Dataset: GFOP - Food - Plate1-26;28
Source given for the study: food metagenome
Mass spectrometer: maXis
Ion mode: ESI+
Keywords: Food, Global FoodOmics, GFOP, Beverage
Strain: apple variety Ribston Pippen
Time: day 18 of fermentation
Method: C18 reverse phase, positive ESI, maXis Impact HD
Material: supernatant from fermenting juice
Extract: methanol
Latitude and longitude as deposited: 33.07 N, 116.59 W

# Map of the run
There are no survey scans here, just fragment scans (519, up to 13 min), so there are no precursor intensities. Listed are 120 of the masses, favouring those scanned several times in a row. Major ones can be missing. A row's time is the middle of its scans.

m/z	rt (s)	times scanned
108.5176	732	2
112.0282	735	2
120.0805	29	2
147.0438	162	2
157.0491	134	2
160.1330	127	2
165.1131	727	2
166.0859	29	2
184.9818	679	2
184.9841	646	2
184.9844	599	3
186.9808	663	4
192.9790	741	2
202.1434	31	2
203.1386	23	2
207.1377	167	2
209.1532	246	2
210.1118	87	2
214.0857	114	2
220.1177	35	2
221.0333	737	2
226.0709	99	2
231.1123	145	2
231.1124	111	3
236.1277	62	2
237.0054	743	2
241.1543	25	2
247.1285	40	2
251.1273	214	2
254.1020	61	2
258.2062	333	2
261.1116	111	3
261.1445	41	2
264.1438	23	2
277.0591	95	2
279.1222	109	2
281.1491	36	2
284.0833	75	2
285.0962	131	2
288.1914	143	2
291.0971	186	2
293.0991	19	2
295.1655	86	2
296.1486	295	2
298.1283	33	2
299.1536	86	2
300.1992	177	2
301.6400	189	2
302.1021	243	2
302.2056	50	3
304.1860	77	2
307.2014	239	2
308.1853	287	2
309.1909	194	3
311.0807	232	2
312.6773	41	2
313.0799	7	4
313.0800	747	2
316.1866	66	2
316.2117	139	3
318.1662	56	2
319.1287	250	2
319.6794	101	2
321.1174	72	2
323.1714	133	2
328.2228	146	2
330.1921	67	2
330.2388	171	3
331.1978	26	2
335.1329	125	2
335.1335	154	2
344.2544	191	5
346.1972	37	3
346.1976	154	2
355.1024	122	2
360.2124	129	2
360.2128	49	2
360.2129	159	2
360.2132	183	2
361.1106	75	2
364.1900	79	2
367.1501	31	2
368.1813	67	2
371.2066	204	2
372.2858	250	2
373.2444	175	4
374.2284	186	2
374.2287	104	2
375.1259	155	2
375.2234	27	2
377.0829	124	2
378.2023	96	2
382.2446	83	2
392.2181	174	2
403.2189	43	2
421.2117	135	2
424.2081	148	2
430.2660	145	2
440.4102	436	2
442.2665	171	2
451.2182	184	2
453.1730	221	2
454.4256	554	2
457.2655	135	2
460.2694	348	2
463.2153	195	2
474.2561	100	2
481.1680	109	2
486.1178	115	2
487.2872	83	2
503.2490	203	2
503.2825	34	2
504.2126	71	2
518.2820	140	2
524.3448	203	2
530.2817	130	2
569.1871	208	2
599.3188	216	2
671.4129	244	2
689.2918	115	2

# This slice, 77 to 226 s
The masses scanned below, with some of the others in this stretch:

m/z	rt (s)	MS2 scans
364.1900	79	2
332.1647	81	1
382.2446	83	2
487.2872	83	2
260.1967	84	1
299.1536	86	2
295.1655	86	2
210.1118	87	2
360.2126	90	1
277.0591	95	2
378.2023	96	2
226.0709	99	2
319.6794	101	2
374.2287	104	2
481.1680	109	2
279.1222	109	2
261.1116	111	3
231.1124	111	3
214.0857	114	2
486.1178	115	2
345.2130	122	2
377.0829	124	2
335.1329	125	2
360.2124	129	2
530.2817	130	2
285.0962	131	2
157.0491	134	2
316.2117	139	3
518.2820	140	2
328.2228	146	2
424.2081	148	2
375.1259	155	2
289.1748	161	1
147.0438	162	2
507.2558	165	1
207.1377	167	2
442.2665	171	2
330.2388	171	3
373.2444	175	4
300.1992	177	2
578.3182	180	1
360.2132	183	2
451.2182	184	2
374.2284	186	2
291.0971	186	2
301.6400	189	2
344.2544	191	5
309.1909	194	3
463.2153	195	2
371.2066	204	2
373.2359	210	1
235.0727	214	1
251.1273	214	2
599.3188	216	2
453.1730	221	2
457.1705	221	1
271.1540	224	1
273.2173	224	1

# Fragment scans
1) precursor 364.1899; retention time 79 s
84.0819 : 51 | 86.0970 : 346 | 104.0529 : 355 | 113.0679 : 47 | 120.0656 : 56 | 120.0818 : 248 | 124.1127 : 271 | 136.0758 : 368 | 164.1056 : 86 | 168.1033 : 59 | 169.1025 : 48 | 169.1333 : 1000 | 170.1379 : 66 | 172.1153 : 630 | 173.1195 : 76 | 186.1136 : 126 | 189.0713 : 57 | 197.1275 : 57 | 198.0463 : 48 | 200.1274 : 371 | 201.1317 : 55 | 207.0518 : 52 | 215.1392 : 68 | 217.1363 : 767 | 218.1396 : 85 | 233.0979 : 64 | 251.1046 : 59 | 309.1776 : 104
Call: Likely formula C15H29N3O5S ([M+H]+, ion C15H30N3O5S+).
Candidates for C15H29N3O5S [M+H]+, with the chance of each: Leu-Met-Thr, CSCCC(NC(=O)C(N)CC(C)C)C(=O)NC(C(=O)O)C(C)O, p=0.06; Ile-Met-Thr, CCC(C)C(N)C(=O)NC(CCSC)C(=O)NC(C(=O)O)C(C)O, p=0.04; something else, p=0.90
Annotated peaks: 86.0970 = C5H12N+; 104.0529 = C4H10NS+; 120.0656 = C4H10NO3+; 124.1127 = C8H14N+; 136.0758 = C8H10NO+; 169.1333 = C9H17N2O+; 172.1153 = C9H18NS+; 197.1275 = C10H17N2O2+; 200.1274 = C10H18NO3+; 215.1392 = C10H19N2O3+; 217.1363 = C10H21N2OS+; 251.1046 = C9H19N2O4S+

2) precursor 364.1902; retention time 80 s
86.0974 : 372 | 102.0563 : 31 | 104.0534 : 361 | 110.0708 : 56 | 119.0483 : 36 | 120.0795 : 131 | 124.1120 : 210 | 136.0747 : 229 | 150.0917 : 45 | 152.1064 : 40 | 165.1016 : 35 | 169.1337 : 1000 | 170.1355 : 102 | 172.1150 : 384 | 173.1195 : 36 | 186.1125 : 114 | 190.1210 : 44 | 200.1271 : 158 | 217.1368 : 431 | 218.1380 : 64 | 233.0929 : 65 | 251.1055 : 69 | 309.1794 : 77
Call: Likely formula C15H29N3O5S ([M+H]+, ion C15H30N3O5S+).
Candidates for C15H29N3O5S [M+H]+, with the chance of each: Leu-Met-Thr, CSCCC(NC(=O)C(N)CC(C)C)C(=O)NC(C(=O)O)C(C)O, p=0.06; Ile-Met-Thr, CCC(C)C(N)C(=O)NC(CCSC)C(=O)NC(C(=O)O)C(C)O, p=0.04; something else, p=0.90
Annotated peaks: 104.0534 = C4H10NS+; 110.0708 = C5H8N3+; 124.1120 = C8H14N+; 136.0747 = C8H10NO+; 150.0917 = C9H12NO+; 152.1064 = C9H14NO+; 169.1337 = C9H17N2O+; 172.1150 = C9H18NS+; 186.1125 = C9H16NO3+; 200.1271 = C10H18NO3+; 217.1368 = C10H21N2OS+; 251.1055 = C9H19N2O4S+

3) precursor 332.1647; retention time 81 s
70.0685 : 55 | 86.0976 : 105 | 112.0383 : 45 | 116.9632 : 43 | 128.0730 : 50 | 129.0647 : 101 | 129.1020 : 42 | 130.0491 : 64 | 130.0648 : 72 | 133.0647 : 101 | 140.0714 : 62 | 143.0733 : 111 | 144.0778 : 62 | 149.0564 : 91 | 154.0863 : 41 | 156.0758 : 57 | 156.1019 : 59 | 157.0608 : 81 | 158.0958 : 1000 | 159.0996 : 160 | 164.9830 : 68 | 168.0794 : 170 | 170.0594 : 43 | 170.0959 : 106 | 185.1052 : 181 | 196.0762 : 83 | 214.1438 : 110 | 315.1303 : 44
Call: Low-mass fragments fit 170.0959 C12H12N+, 158.0958 C11H12N+, 157.0608 C6H9N2O3+, 156.1019 C8H14NO2+, 156.0758 C6H10N3O2+, 130.0648 C9H8N+, 130.0491 C5H8NO3+.

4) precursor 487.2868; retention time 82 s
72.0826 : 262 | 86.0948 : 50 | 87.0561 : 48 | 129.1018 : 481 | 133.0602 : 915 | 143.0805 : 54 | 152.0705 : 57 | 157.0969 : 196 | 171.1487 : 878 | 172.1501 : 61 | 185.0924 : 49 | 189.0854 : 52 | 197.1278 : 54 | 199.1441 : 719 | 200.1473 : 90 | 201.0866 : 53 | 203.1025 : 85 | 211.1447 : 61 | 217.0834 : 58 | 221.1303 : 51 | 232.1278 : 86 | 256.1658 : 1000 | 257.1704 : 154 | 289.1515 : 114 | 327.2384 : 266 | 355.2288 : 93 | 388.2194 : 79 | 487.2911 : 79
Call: Likely formula C21H38N6O7 ([M+H]+, ion C21H39N6O7+).
Candidates for C21H38N6O7 [M+H]+, with the chance of each: CC(C)C(N)C(=O)NC(C(=O)NCC(=O)NC(C(=O)NC(CC(N)=O)C(=O)O)C(C)C)C(C)C (in silico), p=0.15; CC(C)C(N)C(=O)NCC(=O)NC(C(=O)NC(C(=O)NC(CC(N)=O)C(=O)O)C(C)C)C(C)C (in silico), p=0.07; something else, p=0.78
Annotated peaks: 87.0561 = C3H7N2O+; 129.1018 = C6H13N2O+; 133.0602 = C4H9N2O3+; 143.0805 = C6H11N2O2+; 152.0705 = C8H10NO2+; 157.0969 = C7H13N2O2+; 171.1487 = C9H19N2O+; 185.0924 = C8H13N2O3+; 197.1278 = C10H17N2O2+; 199.1441 = C10H19N2O2+; 201.0866 = C8H13N2O4+; 203.1025 = C8H15N2O4+; 211.1447 = C11H19N2O2+; 217.0834 = C9H9N6O+; 256.1658 = C12H22N3O3+; 327.2384 = C16H31N4O3+; 355.2288 = C12H31N6O6+; 388.2194 = C16H30N5O6+ (loss of C5H9NO); 487.2911 = C21H39N6O7+ (precursor)

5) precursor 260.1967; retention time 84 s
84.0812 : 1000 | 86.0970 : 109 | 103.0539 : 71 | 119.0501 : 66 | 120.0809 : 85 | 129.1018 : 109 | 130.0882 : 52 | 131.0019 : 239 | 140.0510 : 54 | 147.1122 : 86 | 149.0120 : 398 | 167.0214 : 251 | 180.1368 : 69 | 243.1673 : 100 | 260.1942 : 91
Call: [M+H]+ of C12H25N3O3; a weak lead is H-Lys-Leu-OH, CC(C)CC(NC(=O)C(N)CCCCN)C(=O)O or something close to it.
Candidates for C12H25N3O3 [M+H]+, with the chance of each: H-Lys-Leu-OH, CC(C)CC(NC(=O)C(N)CCCCN)C(=O)O, p=0.16; leucyllysine, CC(C)CC(N)C(=O)NC(CCCCN)C(=O)O, p=0.04; something else, p=0.80
Annotated peaks: 84.0812 = C5H10N+; 86.0970 = C5H12N+; 103.0539 = C8H7+; 120.0809 = C8H10N+; 129.1018 = C6H13N2O+; 147.1122 = C6H15N2O2+; 260.1942 = C12H26N3O3+ (precursor)

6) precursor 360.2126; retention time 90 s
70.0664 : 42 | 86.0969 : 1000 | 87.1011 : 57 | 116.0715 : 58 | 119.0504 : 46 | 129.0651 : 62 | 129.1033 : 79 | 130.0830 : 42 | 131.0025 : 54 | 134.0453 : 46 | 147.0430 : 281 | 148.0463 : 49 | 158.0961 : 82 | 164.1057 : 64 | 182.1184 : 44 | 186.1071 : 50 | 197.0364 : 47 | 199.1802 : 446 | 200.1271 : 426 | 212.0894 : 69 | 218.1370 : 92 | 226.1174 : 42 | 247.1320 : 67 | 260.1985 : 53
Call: Best ion formula, uncertain: C16H30N3O6+.
Annotated peaks: 86.0969 = C5H12N+; 129.0651 = C5H9N2O2+; 134.0453 = C4H8NO4+; 147.0430 = C9H7O2+; 158.0961 = C11H12N+; 199.1802 = C11H23N2O+; 200.1271 = C10H18NO3+; 226.1174 = C10H16N3O3+; 247.1320 = C15H19O3+

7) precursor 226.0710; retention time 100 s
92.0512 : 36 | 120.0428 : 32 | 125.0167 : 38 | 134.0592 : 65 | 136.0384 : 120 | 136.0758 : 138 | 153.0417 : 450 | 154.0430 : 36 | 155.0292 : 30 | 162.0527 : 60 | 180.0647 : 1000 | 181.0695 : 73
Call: [M+H]+ of C10H11NO5; a weak lead is CC(Nc1cc(C(=O)O)ccc1O)C(=O)O or something close to it. Likely class: Carboxylic acids and derivatives.
Candidates for C10H11NO5 [M+H]+, with the chance of each: CC(Nc1cc(C(=O)O)ccc1O)C(=O)O, p=0.14; something else, p=0.86
Annotated peaks: 134.0592 = C8H8NO+ (loss of C2H4O4); 136.0384 = C7H6NO2+ (loss of C3H6O3); 136.0758 = C8H10NO+ (loss of C2H2O4); 153.0417 = C7H7NO3+•; 180.0647 = C9H10NO3+ (loss of CH2O2)

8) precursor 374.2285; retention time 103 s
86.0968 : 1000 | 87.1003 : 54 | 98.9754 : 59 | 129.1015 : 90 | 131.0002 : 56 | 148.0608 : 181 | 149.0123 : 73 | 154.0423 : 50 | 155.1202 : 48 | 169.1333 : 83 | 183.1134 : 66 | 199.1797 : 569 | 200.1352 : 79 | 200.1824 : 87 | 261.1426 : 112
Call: Likely formula C17H31N3O6 ([M+H]+, ion C17H32N3O6+).
Candidates for C17H31N3O6 [M+H]+, with the chance of each: Ile-Ile-Glu, CCC(C)C(N)C(=O)NC(C(=O)NC(CCC(=O)O)C(=O)O)C(C)CC, p=0.06; Leu-Leu-Glu, CC(C)CC(N)C(=O)NC(CC(C)C)C(=O)NC(CCC(=O)O)C(=O)O, p=0.06; Ile-Leu-Glu, CCC(C)C(N)C(=O)NC(CC(C)C)C(=O)NC(CCC(=O)O)C(=O)O, p=0.05; something else, p=0.83
Annotated peaks: 86.0968 = C5H12N+; 129.1015 = C6H13N2O+; 148.0608 = C5H10NO4+; 169.1333 = C9H17N2O+; 183.1134 = C9H15N2O2+; 199.1797 = C11H23N2O+

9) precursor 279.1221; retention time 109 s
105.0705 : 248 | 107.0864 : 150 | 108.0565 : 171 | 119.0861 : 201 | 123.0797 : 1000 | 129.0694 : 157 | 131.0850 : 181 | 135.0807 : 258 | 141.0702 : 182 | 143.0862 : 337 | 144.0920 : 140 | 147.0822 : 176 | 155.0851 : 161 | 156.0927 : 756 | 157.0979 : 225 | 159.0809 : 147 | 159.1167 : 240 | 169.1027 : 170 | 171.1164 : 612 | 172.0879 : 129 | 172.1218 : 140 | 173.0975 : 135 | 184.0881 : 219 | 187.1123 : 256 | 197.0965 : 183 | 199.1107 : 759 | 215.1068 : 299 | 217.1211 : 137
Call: Likely formula C15H18O5 ([M+H]+, ion C15H19O5+).
Annotated peaks: 105.0705 = C8H9+; 107.0864 = C8H11+; 108.0565 = C7H8O+•; 119.0861 = C9H11+; 123.0797 = C8H11O+; 129.0694 = C10H9+; 131.0850 = C10H11+; 135.0807 = C9H11O+; 141.0702 = C11H9+; 143.0862 = C11H11+; 155.0851 = C12H11+; 156.0927 = C12H12+•; 159.0809 = C11H11O+; 159.1167 = C12H15+; 171.1164 = C13H15+; 172.0879 = C12H12O+•; 184.0881 = C13H12O+•; 187.1123 = C13H15O+ (loss of C2H4O4); 197.0965 = C14H13O+; 199.1107 = C14H15O+ (loss of CH4O4); 215.1068 = C14H15O2+ (loss of CH2O2 + H2O); 217.1211 = C14H17O2+ (loss of CH2O3)

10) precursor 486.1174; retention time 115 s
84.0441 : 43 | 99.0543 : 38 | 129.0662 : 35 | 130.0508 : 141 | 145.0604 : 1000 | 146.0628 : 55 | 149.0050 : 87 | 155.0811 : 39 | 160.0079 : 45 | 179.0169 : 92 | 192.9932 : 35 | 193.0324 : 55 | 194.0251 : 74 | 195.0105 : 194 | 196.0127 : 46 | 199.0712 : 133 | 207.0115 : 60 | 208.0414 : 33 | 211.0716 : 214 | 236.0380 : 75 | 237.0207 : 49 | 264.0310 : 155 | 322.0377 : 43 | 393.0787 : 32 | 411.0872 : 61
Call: Likely formula C19H23N3O10S ([M+H]+, ion C19H24N3O10S+). Likely class: Carboxylic acids and derivatives.
Annotated peaks: 84.0441 = C4H6NO+; 145.0604 = C5H9N2O3+; 149.0050 = C8H5OS+; 193.0324 = C10H9O2S+; 195.0105 = C9H7O3S+; 199.0712 = C8H11N2O4+; 207.0115 = C10H7O3S+; 211.0716 = C9H11N2O4+; 236.0380 = C11H10NO3S+; 237.0207 = C11H9O4S+; 264.0310 = C12H10NO4S+; 322.0377 = C14H12NO6S+; 411.0872 = C17H19N2O8S+ (loss of C2H5NO2)

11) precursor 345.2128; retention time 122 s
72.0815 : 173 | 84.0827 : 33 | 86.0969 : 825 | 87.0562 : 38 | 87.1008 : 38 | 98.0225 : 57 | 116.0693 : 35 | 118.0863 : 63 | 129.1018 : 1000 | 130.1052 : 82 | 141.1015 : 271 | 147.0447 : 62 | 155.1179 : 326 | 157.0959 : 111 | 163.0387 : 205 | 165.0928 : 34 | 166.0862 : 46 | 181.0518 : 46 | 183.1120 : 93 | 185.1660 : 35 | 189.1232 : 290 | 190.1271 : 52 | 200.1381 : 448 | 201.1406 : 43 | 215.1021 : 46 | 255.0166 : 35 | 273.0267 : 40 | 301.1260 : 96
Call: Likely formula C15H28N4O5 ([M+H]+, ion C15H29N4O5+).
Annotated peaks: 72.0815 = C4H10N+; 86.0969 = C5H12N+; 118.0863 = C5H12NO2+; 129.1018 = C6H13N2O+; 141.1015 = C7H13N2O+; 147.0447 = C9H7O2+; 155.1179 = C8H15N2O+; 163.0387 = C9H7O3+; 166.0862 = C9H12NO2+; 183.1120 = C9H15N2O2+; 189.1232 = C8H17N2O3+; 200.1381 = C9H18N3O2+; 215.1021 = C9H15N2O4+

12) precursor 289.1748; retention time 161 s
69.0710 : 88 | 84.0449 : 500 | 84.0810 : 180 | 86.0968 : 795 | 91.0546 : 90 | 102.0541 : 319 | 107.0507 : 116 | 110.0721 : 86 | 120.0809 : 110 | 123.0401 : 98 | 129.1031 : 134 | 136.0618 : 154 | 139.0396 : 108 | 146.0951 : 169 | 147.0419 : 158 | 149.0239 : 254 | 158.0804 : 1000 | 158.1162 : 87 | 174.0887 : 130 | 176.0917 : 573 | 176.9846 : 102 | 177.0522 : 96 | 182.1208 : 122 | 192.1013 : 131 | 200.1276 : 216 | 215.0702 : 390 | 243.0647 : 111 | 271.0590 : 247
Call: Likely formula C13H24N2O5 ([M+H]+, ion C13H25N2O5+). Likely class: Carboxylic acids and derivatives.
Annotated peaks: 84.0449 = C4H6NO+; 84.0810 = C5H10N+; 86.0968 = C5H12N+; 91.0546 = C7H7+; 102.0541 = C4H8NO2+; 120.0809 = C8H10N+; 123.0401 = C2H7N2O4+; 139.0396 = C7H7O3+; 149.0239 = C8H5O3+; 158.0804 = C7H12NO3+; 176.0917 = C7H14NO4+; 192.1013 = C11H14NO2+; 200.1276 = C10H18NO3+ (loss of C3H7NO2)

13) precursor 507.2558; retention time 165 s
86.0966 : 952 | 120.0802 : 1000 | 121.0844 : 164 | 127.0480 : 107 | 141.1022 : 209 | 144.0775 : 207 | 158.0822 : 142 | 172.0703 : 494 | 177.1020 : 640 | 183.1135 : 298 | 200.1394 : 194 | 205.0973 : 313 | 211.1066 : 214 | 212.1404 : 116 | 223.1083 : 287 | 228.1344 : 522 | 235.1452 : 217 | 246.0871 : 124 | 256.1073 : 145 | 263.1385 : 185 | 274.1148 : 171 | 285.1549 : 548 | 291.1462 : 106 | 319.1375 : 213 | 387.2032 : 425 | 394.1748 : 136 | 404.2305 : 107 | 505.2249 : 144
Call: Best ion formula, uncertain: C23H35N6O7+.
Annotated peaks: 86.0966 = C5H12N+; 120.0802 = C8H10N+; 141.1022 = C7H13N2O+; 177.1020 = C10H13N2O+; 183.1135 = C9H15N2O2+; 200.1394 = C9H18N3O2+; 205.0973 = C11H13N2O2+; 211.1066 = C10H15N2O3+; 223.1083 = C11H15N2O3+; 228.1344 = C10H18N3O3+; 246.0871 = C12H12N3O3+; 256.1073 = C14H14N3O2+; 263.1385 = C14H19N2O3+; 274.1148 = C9H16N5O5+; 285.1549 = C12H21N4O4+; 319.1375 = C12H21N3O7+•; 387.2032 = C20H27N4O4+; 394.1748 = C22H24N3O4+

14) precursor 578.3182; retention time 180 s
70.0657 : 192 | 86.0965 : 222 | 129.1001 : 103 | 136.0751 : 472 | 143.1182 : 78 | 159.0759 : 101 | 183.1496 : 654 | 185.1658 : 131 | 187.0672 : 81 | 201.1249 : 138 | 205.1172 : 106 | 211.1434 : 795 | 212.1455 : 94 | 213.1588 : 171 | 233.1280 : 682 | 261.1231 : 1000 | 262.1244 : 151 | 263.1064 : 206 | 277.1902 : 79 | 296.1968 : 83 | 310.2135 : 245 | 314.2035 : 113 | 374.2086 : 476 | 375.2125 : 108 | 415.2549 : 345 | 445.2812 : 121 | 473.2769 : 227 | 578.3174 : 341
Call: Likely formula C28H43N5O8 ([M+H]+, ion C28H44N5O8+). Likely class: Polypeptides.
Annotated peaks: 70.0657 = C4H8N+; 86.0965 = C5H12N+; 136.0751 = C8H10NO+; 143.1182 = C7H15N2O+; 159.0759 = C6H11N2O3+; 183.1496 = C10H19N2O+; 201.1249 = C12H15N3+•; 205.1172 = C8H17N2O4+; 211.1434 = C11H19N2O2+; 213.1588 = C11H21N2O2+; 233.1280 = C13H17N2O2+; 261.1231 = C14H17N2O3+; 263.1064 = C18H15O2+; 277.1902 = C16H25N2O2+; 296.1968 = C15H26N3O3+; 314.2035 = C10H28N5O6+; 415.2549 = C19H35N4O6+; 578.3174 = C28H44N5O8+ (precursor)

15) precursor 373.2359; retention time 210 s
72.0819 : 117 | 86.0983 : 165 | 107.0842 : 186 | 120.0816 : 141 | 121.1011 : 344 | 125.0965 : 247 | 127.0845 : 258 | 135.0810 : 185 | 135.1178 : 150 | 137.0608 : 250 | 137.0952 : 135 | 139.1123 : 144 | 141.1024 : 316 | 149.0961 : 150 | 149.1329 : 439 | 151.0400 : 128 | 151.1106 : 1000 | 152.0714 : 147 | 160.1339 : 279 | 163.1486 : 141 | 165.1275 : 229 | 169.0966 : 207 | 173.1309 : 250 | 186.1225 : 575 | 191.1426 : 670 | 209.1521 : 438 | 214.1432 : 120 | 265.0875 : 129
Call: Low-mass fragments fit 165.1275 C11H17O+, 163.1486 C12H19+, 149.1329 C11H17+, 149.0961 C10H13O+, 141.1024 C7H13N2O+, 139.1123 C9H15O+, 135.0810 C9H11O+, 125.0965 C8H13O+, 121.1011 C9H13+.

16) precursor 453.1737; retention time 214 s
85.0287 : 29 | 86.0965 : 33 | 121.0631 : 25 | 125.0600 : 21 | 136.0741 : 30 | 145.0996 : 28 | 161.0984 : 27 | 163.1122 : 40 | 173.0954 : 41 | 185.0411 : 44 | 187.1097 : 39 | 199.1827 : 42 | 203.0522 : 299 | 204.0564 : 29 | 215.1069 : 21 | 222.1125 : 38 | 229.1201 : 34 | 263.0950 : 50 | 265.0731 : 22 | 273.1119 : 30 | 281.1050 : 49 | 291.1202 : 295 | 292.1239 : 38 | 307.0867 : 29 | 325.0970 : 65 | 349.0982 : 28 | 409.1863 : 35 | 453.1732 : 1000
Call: Neutral losses: C6H10O5 to 291.1202. Low-mass fragments fit 163.1122 C11H15O+, 125.0600 C7H9O2+, 86.0965 C5H12N+, 85.0287 C4H5O2+.

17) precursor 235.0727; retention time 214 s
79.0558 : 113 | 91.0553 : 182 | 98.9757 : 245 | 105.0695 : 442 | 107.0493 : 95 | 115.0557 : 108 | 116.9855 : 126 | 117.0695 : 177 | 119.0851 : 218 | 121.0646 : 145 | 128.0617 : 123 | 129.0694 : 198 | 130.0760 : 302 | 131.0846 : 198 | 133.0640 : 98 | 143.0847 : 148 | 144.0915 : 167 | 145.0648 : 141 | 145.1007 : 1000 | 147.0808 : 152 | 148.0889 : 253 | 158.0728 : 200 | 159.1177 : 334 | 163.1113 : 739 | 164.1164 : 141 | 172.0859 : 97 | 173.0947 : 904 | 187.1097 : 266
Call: Low-mass fragments fit 172.0859 C10H10N3+, 143.0847 C11H11+, 131.0846 C10H11+, 129.0694 C10H9+, 117.0695 C9H9+, 107.0493 C7H7O+, 105.0695 C8H9+.

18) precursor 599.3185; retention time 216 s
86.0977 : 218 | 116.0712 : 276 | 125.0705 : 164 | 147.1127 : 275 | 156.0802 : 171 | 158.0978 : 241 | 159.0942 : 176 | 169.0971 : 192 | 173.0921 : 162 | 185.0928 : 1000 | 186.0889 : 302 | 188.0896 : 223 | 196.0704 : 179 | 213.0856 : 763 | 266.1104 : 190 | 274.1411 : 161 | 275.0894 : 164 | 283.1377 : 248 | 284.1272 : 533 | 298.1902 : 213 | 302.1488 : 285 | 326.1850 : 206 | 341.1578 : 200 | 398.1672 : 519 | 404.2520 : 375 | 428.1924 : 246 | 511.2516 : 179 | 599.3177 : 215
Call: Low-mass fragments fit 173.0921 C7H13N2O3+, 169.0971 C8H13N2O2+, 156.0802 C11H10N+, 147.1127 C6H15N2O2+, 116.0712 C5H10NO2+.

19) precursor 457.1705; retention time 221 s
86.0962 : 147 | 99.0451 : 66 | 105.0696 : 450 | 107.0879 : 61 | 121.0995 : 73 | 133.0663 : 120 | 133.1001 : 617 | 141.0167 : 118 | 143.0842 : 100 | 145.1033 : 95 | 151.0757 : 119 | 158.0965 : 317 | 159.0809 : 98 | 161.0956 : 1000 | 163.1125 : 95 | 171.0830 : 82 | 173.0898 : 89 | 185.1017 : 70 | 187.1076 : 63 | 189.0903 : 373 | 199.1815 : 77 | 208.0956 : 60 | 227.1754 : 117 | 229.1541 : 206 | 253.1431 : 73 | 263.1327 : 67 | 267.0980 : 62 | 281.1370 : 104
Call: Neutral losses: C6H8O6 to 281.1370, C12H20O10 to 133.0663. Low-mass fragments fit 158.0965 C11H12N+, 151.0757 C9H11O2+, 105.0696 C8H9+, 86.0962 C5H12N+.

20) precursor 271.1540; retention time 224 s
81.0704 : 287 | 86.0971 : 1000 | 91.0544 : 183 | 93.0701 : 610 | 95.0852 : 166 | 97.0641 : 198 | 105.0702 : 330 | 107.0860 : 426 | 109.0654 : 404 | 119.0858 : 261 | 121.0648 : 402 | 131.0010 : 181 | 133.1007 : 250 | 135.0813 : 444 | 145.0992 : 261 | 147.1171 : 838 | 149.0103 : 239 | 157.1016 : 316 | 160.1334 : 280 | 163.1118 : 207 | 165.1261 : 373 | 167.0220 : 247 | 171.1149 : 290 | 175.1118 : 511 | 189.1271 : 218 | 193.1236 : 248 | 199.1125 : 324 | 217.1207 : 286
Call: Low-mass fragments fit 163.1118 C11H15O+, 160.1334 C8H18NO2+, 147.1171 C11H15+, 133.1007 C10H13+, 121.0648 C8H9O+, 119.0858 C9H11+, 109.0654 C7H9O+, 107.0860 C8H11+, 105.0702 C8H9+, 95.0852 C7H11+, 93.0701 C7H9+, 91.0544 C7H7+, 86.0971 C5H12N+, 81.0704 C6H9+. Commonly read as 91.0544 (benzyl or tropylium), 86.0971 (leucine or isoleucine immonium), though other structures fit.

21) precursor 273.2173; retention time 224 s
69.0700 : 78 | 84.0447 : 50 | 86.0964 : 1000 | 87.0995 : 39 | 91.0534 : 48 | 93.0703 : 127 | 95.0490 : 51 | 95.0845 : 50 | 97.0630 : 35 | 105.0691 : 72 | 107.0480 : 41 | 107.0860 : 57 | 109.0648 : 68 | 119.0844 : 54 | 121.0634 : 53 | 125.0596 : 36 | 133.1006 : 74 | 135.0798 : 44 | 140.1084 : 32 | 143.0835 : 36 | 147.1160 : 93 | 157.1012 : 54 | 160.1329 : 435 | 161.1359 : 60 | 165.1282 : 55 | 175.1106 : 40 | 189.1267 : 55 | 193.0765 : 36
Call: Likely formula C14H28N2O3 ([M+H]+, ion C14H29N2O3+). Likely class: Carboxylic acids and derivatives. This scan alone may not settle the call.
Annotated peaks: 69.0700 = C5H9+; 84.0447 = C4H6NO+; 86.0964 = C5H12N+; 91.0534 = C7H7+; 93.0703 = C7H9+; 95.0490 = C6H7O+; 95.0845 = C7H11+; 105.0691 = C8H9+; 107.0860 = C8H11+; 109.0648 = C7H9O+; 133.1006 = C10H13+; 135.0798 = C9H11O+; 147.1160 = C11H15+; 160.1329 = C8H18NO2+

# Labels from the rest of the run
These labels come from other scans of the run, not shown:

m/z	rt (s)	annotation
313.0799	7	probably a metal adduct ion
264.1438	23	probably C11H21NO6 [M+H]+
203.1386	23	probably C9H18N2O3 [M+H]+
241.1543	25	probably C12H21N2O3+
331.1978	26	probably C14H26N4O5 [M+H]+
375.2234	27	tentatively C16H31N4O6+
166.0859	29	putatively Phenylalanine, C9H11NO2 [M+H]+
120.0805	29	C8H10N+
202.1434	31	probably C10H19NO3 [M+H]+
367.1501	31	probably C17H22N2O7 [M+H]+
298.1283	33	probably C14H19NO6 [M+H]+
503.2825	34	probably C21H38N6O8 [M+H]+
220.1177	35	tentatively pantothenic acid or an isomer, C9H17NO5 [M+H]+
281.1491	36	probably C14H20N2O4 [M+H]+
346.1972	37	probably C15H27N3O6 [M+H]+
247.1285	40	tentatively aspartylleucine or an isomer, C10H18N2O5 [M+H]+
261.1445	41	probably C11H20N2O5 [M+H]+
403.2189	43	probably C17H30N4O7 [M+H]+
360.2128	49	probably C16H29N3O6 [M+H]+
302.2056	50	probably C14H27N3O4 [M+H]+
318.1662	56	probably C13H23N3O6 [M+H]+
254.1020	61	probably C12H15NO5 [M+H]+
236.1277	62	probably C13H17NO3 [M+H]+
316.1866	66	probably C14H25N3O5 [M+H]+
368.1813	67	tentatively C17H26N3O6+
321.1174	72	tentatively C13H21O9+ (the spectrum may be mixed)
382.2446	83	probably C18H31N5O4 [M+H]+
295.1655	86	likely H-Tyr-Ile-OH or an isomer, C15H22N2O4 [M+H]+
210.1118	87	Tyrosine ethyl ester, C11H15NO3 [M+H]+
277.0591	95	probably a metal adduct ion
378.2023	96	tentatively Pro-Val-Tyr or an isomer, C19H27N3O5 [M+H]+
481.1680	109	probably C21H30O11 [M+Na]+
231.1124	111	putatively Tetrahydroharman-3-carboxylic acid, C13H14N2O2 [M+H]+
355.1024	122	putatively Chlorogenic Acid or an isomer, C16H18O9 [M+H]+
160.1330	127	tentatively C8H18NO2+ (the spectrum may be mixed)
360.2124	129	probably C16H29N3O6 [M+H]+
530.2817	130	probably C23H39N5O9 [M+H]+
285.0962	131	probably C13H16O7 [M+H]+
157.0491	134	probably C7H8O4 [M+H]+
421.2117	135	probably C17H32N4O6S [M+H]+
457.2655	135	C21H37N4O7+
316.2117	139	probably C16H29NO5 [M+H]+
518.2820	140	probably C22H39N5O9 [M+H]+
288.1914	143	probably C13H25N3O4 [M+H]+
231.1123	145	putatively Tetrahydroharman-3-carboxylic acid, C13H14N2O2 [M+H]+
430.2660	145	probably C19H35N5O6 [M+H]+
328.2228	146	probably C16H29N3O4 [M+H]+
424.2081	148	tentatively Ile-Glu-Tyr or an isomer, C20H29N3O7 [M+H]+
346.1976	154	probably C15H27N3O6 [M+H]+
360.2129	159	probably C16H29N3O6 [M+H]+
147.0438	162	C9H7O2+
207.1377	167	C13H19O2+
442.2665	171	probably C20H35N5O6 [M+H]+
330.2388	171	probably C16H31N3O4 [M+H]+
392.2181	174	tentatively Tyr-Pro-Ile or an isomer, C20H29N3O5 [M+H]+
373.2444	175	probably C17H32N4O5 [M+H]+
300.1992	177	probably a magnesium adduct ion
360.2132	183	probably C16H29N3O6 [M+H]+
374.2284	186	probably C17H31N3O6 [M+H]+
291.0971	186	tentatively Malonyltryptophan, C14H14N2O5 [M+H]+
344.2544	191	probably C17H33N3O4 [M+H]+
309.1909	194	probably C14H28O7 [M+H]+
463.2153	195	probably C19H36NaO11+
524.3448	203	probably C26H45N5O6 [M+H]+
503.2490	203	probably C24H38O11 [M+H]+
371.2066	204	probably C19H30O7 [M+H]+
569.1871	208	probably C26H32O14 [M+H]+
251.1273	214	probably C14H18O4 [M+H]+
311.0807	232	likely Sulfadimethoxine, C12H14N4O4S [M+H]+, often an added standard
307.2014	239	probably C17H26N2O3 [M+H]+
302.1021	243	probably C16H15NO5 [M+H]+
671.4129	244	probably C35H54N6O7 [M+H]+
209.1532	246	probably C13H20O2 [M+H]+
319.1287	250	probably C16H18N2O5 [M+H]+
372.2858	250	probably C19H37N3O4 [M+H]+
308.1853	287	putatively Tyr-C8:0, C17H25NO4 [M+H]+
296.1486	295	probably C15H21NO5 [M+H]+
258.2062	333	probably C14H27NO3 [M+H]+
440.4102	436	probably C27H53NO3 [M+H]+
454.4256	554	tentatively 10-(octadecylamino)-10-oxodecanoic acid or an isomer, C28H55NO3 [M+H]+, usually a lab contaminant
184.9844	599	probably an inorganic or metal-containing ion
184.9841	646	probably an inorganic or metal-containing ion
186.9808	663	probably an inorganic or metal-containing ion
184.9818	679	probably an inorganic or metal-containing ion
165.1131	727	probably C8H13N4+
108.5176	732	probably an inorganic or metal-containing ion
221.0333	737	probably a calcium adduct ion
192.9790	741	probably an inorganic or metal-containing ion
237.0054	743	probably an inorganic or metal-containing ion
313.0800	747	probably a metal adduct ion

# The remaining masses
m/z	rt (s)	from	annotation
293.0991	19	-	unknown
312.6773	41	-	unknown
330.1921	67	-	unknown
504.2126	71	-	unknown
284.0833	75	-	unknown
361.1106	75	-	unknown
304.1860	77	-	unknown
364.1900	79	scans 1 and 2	probably C15H29N3O5S [M+H]+
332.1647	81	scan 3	unknown
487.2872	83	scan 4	probably C21H38N6O7 [M+H]+
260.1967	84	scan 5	tentatively H-Lys-Leu-OH or an isomer, C12H25N3O3 [M+H]+
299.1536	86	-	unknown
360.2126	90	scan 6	tentatively C16H30N3O6+
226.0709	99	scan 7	tentatively CC(Nc1cc(C(=O)O)ccc1O)C(=O)O or an isomer, C10H11NO5 [M+H]+
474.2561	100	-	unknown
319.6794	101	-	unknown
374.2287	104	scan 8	probably C17H31N3O6 [M+H]+
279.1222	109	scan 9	probably C15H18O5 [M+H]+
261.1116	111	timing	probably [M+H-H2O]+ of the molecule that gives 279.1222 (C15H18O5)
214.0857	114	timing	probably [M+H-NH3]+ of the molecule that gives 231.1124 (putatively Tetrahydroharman-3-carboxylic acid)
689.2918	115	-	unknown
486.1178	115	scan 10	probably C19H23N3O10S [M+H]+
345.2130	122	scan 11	probably C15H28N4O5 [M+H]+
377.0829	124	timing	probably [M+Na]+ of the molecule that gives 355.1024 (putatively Chlorogenic Acid or an isomer)
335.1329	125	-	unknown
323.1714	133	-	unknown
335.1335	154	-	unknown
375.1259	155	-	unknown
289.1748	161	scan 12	probably C13H24N2O5 [M+H]+
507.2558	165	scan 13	tentatively C23H35N6O7+
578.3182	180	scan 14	probably C28H43N5O8 [M+H]+
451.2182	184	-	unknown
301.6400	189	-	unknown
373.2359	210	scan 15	unknown
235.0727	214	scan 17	unknown
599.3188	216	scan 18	unknown
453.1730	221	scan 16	unknown
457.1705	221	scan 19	unknown
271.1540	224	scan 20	unknown
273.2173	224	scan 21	probably C14H28N2O3 [M+H]+
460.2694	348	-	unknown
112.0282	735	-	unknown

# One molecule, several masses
- At 109 s, 2 masses probably come from one molecule, C15H18O5: 279.1222 [M+H]+ and 261.1116 [M+H-H2O]+.
- At 111 s, 2 masses probably come from one molecule, putatively Tetrahydroharman-3-carboxylic acid (C13H14N2O2): 231.1124 [M+H]+ and 214.0857 [M+H-NH3]+.
- At 122 s, 2 masses probably come from one molecule, putatively Chlorogenic Acid or an isomer (C16H18O9): 355.1024 [M+H]+ and 377.0829 [M+Na]+.